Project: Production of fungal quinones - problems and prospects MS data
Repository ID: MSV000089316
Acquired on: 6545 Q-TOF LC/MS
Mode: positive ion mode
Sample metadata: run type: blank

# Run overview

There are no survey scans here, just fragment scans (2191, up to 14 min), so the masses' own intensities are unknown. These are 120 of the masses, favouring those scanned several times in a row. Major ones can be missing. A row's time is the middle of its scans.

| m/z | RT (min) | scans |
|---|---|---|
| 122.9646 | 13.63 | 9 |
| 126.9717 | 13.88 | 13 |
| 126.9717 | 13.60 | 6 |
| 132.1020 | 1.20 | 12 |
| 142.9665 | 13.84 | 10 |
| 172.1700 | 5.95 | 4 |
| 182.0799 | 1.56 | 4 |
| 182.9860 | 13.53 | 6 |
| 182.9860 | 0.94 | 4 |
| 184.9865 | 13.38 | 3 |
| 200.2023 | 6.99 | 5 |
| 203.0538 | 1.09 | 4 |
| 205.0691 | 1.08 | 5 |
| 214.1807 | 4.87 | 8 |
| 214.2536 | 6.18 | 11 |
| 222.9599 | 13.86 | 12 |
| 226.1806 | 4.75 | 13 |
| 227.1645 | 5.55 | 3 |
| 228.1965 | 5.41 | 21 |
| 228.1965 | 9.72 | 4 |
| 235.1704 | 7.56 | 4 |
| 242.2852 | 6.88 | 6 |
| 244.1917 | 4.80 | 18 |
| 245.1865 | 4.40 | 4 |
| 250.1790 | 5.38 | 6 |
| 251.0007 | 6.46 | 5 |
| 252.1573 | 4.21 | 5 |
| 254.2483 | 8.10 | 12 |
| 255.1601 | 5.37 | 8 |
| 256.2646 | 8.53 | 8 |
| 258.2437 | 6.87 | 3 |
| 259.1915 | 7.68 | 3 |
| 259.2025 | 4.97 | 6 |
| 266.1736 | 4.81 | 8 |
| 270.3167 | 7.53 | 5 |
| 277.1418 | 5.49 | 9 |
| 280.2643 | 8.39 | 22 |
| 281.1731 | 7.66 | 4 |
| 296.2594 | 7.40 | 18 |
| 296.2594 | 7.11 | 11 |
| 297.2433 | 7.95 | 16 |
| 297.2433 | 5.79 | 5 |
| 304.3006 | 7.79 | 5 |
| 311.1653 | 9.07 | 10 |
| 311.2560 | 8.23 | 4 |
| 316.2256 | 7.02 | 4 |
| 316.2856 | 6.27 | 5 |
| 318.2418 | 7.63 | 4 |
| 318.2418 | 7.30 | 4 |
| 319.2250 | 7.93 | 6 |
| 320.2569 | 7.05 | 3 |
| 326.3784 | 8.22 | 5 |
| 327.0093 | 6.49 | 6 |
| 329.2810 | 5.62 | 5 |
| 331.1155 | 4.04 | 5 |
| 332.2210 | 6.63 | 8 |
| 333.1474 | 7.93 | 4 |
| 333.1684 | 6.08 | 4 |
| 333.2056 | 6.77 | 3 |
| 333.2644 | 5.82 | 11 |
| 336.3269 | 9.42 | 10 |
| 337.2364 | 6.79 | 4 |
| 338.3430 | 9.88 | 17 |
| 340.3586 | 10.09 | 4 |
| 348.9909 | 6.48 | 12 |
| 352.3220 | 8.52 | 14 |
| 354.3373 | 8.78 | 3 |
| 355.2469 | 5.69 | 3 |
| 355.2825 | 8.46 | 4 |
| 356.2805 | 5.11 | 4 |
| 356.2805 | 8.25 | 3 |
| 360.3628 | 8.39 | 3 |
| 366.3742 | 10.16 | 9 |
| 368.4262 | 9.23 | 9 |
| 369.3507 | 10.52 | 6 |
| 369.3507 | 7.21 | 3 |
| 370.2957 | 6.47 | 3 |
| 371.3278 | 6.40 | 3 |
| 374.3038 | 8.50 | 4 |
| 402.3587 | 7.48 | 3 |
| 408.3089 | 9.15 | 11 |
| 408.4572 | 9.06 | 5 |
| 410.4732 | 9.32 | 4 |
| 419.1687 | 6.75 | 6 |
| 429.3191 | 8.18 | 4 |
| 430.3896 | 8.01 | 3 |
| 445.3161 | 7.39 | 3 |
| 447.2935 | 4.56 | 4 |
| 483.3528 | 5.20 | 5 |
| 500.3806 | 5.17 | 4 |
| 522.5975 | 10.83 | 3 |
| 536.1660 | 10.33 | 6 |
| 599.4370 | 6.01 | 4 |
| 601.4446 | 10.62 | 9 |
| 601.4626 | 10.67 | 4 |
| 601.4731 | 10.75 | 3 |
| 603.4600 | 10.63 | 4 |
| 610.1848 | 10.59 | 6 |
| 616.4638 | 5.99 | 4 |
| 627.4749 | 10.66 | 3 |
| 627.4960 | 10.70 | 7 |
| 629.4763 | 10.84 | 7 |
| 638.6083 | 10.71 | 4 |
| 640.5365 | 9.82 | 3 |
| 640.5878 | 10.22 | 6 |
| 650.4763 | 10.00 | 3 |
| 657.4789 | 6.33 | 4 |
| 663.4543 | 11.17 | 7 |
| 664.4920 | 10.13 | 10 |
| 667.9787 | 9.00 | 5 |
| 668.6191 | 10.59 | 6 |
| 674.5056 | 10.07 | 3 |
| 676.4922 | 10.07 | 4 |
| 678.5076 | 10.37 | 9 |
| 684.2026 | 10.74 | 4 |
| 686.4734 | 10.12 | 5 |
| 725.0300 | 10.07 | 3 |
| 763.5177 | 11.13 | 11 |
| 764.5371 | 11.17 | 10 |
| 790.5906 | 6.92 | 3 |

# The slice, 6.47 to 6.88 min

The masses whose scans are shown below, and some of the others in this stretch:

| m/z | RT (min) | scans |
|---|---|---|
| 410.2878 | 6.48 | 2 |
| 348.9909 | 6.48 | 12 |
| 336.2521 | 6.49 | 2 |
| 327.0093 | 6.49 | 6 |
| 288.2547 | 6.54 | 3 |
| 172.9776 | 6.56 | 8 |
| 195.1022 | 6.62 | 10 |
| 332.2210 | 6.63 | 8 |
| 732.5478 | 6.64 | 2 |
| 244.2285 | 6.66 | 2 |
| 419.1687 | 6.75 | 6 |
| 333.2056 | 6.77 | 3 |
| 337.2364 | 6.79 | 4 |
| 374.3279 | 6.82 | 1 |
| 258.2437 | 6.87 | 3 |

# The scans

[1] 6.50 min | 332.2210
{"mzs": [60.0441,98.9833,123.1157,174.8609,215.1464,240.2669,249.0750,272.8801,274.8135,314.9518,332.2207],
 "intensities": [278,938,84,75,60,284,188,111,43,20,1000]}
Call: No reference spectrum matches. No formula scored well. Low-mass fragments fit 123.1157 C9H15+, 60.0441 C2H6NO+.

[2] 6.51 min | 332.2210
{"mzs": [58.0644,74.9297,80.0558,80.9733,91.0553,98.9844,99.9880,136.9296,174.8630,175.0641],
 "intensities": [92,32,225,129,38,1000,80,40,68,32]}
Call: Ion formula probably C18H31NNaO3+. A better scan would help confirm this.
Peak formulas, by exact mass:
  58.0644: C3H8N+

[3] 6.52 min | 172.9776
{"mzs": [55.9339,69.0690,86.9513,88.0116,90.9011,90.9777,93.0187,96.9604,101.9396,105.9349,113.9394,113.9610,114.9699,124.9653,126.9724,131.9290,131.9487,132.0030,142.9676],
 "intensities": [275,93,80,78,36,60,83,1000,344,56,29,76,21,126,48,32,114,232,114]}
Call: Likely inorganic or metal-containing ion.

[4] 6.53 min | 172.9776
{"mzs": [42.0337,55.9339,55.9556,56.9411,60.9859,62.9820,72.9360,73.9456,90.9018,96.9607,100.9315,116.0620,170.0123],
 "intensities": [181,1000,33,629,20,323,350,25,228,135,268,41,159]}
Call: Likely inorganic or metal-containing ion.

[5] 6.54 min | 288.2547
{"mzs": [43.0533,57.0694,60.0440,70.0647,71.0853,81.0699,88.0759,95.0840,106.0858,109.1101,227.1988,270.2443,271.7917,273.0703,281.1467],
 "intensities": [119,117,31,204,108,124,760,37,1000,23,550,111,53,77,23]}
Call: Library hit: Lauryl diethanolamide; C16H33NO3; [M+H]+; CCCCCCCCCCCC(=O)N(CCO)CCO. Chain isomers are possible. Compound class: Lipids and lipid-like molecules / Fatty Acyls.
Peak formulas, by exact mass:
  57.0694: C4H9+
  70.0647: C4H8N+
  71.0853: C5H11+
  81.0699: C6H9+
  88.0759: C4H10NO+
  106.0858: C4H12NO2+ (loss of C12H22O)
  227.1988: C14H27O2+ (loss of C2H7NO)

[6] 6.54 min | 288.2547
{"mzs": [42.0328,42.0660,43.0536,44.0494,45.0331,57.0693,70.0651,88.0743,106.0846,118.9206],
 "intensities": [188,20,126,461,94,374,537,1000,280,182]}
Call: Likely formula C16H33NO3 ([M+H]+, ion C16H34NO3+).
Ranked candidates for C16H33NO3 [M+H]+:
  Lauryl diethanolamide, CCCCCCCCCCCC(=O)N(CCO)CCO 33%
  not listed 67%
Peak formulas, by exact mass:
  42.0328: C2H4N+
  43.0536: C3H7+
  44.0494: C2H6N+
  45.0331: C2H5O+
  57.0693: C4H9+
  70.0651: C4H8N+

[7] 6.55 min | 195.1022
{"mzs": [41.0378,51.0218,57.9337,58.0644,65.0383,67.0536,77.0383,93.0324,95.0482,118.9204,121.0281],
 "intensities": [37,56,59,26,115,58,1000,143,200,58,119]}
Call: Likely formula C11H14O3 ([M+H]+, ion C11H15O3+). Class: Benzene and substituted derivatives.
Ranked candidates for C11H14O3 [M+H]+:
  Butyl paraben, CCCCOC(=O)c1ccc(O)cc1 36%
  Ethyl 4-ethoxybenzoate, CCOC(=O)c1ccc(OCC)cc1 18%
  4-Butoxybenzoic acid, CCCCOc1ccc(C(=O)O)cc1 9%
  not listed 37%
Peak formulas, by exact mass:
  51.0218: C4H3+ (loss of C7H12O3)
  65.0383: C5H5+ (loss of C6H10O3)
  67.0536: C5H7+ (loss of C6H8O3)
  77.0383: C6H5+ (loss of C5H10O3)
  93.0324: C6H5O+ (loss of C5H10O2)
  95.0482: C6H7O+ (loss of C5H8O2)
  121.0281: C7H5O2+ (loss of C4H10O)

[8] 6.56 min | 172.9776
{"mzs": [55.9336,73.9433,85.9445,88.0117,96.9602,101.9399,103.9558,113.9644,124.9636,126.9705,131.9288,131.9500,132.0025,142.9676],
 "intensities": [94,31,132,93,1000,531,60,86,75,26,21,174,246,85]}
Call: Likely inorganic or metal-containing ion.

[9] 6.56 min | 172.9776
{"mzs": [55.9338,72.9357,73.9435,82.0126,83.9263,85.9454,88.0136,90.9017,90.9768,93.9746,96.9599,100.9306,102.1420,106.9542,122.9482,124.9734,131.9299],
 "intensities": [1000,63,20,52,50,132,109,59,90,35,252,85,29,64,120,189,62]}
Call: Likely inorganic or metal-containing ion.

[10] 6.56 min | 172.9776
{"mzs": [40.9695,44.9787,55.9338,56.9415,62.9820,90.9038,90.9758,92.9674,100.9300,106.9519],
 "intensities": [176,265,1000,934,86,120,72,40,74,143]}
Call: Likely inorganic or metal-containing ion.

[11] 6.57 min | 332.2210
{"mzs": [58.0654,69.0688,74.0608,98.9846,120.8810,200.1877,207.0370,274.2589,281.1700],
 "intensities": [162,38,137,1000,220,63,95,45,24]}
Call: Ion formula probably C18H31NNaO3+. A better scan would help confirm this.
Peak formulas, by exact mass:
  58.0654: C3H8N+

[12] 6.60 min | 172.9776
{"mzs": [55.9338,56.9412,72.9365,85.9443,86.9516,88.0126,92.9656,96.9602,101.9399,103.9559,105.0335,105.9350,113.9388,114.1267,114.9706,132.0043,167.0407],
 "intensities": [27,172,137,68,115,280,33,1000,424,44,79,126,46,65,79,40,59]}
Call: Likely inorganic or metal-containing ion.

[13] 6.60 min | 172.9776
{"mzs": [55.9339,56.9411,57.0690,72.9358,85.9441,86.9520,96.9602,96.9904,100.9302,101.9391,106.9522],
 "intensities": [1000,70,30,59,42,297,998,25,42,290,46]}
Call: Likely inorganic or metal-containing ion.

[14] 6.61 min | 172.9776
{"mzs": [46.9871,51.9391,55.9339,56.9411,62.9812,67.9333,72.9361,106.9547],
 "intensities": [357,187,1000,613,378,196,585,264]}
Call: Likely inorganic or metal-containing ion.

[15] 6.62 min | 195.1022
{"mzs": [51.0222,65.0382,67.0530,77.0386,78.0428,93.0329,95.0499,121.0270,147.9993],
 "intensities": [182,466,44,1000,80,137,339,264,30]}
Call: Likely formula C11H14O3 ([M+H]+, ion C11H15O3+). Class: Benzene and substituted derivatives.
Ranked candidates for C11H14O3 [M+H]+:
  Butyl paraben, CCCCOC(=O)c1ccc(O)cc1 37%
  Ethyl 4-ethoxybenzoate, CCOC(=O)c1ccc(OCC)cc1 18%
  4-Butoxybenzoic acid, CCCCOc1ccc(C(=O)O)cc1 9%
  not listed 36%
Peak formulas, by exact mass:
  51.0222: C4H3+ (loss of C7H12O3)
  65.0382: C5H5+ (loss of C6H10O3)
  77.0386: C6H5+ (loss of C5H10O3)
  93.0329: C6H5O+ (loss of C5H10O2)
  121.0270: C7H5O2+ (loss of C4H10O)

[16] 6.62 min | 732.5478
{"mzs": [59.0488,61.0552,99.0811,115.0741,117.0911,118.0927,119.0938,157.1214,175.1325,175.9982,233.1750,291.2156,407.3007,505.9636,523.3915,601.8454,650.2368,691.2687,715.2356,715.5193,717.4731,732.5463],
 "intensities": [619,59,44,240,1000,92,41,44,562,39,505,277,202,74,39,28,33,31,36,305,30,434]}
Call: [M+NH4]+ of C36H74O13, probably PPG (12), CC(O)COC(C)COC(C)COC(C)COC(C)COC(C)COC(C)COC(C)COC(C)COC(C)COC(C)COC(C)CO. Class: Organooxygen compounds.
Ranked candidates for C36H74O13 [M+NH4]+:
  PPG (12), CC(O)COC(C)COC(C)COC(C)COC(C)COC(C)COC(C)COC(C)COC(C)COC(C)COC(C)COC(C)CO 86%
  not listed 14%
Peak formulas, by exact mass:
  59.0488: C3H7O+
  99.0811: C6H11O+
  115.0741: C6H11O2+
  117.0911: C6H13O2+
  157.1214: C9H17O2+
  175.1325: C9H19O3+
  233.1750: C12H25O4+
  291.2156: C15H31O5+
  715.5193: C36H75O13+ (loss of NH3)
  732.5463: C36H78NO13+ precursor

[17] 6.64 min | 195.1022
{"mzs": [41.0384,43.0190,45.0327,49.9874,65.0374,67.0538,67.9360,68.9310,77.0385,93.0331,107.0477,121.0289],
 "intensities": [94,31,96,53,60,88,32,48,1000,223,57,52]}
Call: Likely formula C11H14O3 ([M+H]+, ion C11H15O3+).
Ranked candidates for C11H14O3 [M+H]+:
  Anisyl propionate, CCC(=O)OCc1ccc(OC)cc1 9%
  Ethyl 4-methoxyphenylacetate, CCOC(=O)Cc1ccc(OC)cc1 4%
  not listed 87%
Peak formulas, by exact mass:
  41.0384: C3H5+ (loss of C8H10O3)
  45.0327: C2H5O+ (loss of C9H10O2)
  65.0374: C5H5+ (loss of C6H10O3)
  67.0538: C5H7+ (loss of C6H8O3)
  77.0385: C6H5+ (loss of C5H10O3)
  93.0331: C6H5O+ (loss of C5H10O2)
  121.0289: C7H5O2+ (loss of C4H10O)

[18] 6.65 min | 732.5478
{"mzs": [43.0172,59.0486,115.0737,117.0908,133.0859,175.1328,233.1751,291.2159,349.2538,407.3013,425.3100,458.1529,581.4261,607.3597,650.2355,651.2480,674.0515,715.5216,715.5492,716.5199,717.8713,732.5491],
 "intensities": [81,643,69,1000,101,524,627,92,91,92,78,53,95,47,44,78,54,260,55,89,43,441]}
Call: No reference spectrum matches. No formula scored well. Low-mass fragments fit 133.0859 C6H13O3+, 117.0908 C6H13O2+, 59.0486 C3H7O+, 43.0172 C2H3O+.

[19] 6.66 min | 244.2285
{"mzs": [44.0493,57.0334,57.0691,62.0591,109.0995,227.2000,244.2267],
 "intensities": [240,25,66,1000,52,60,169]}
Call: NAE 12:0, C14H29NO2, [M+H]+; N-acylethanolamine by its class-specific fragments.
Peak formulas, by exact mass:
  44.0493: C2H6N+
  57.0691: C4H9+ (loss of C10H21NO2)
  62.0591: C2H8NO+ (loss of C12H22O)
  227.2000: C14H27O2+ (loss of NH3)
  244.2267: C14H30NO2+ precursor

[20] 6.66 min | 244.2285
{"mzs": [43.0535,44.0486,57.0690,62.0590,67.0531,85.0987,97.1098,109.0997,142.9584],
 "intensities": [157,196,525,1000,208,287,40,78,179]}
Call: Fragments are those of a N-acylethanolamine. Mass fits NAE 12:0, C14H29NO2, as [M+H]+.
Peak formulas, by exact mass:
  43.0535: C3H7+
  44.0486: C2H6N+
  57.0690: C4H9+ (loss of C10H21NO2)
  62.0590: C2H8NO+ (loss of C12H22O)
  67.0531: C5H7+

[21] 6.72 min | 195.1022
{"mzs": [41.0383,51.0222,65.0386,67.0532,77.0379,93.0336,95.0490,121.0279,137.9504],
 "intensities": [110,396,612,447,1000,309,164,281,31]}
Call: Ion formula C11H15O3+; adduct and structure open. Class: Benzene and substituted derivatives.
Peak formulas, by exact mass:
  41.0383: C3H5+ (loss of C8H10O3)
  51.0222: C4H3+ (loss of C7H12O3)
  65.0386: C5H5+ (loss of C6H10O3)
  67.0532: C5H7+ (loss of C6H8O3)
  77.0379: C6H5+ (loss of C5H10O3)
  93.0336: C6H5O+ (loss of C5H10O2)
  95.0490: C6H7O+ (loss of C5H8O2)
  121.0279: C7H5O2+ (loss of C4H10O)

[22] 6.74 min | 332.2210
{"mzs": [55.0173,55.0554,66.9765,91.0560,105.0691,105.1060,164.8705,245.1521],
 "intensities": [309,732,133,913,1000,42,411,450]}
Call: Ion formula probably C18H31NNaO3+. A better scan would help confirm this.

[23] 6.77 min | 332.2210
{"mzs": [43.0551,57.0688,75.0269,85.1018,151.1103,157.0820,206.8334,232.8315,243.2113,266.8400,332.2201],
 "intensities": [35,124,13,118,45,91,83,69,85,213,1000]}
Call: Ion formula probably C18H31NNaO3+. A better scan would help confirm this.

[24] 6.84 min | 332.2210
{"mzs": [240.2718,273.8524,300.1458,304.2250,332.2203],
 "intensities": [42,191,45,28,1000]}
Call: Ion formula probably C18H31NNaO3+. A better scan would help confirm this.

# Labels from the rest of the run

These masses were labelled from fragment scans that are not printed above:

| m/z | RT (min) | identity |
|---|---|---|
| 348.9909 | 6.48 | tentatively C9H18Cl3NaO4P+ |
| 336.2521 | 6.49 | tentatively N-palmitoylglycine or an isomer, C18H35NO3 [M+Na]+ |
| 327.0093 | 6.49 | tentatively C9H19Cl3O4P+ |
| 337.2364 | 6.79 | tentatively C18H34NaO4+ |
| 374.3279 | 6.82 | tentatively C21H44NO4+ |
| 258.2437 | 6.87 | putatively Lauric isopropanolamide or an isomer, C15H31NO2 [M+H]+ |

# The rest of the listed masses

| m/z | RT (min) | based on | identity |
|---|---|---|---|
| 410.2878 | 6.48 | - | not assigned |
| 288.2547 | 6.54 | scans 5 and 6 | putatively Lauryl diethanolamide or an isomer, C16H33NO3 [M+H]+, usually a lab contaminant |
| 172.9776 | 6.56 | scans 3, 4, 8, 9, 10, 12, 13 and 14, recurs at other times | probably an inorganic or metal-containing ion (perhaps background, or a peak's tail) |
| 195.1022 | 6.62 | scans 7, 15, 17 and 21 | probably C11H14O3 [M+H]+ |
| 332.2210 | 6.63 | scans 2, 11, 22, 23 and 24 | tentatively C18H31NNaO3+ |
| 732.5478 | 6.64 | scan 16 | likely PPG (12), C36H74O13 [M+NH4]+, usually a lab contaminant |
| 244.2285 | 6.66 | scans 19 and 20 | NAE 12:0, C14H29NO2 [M+H]+ |
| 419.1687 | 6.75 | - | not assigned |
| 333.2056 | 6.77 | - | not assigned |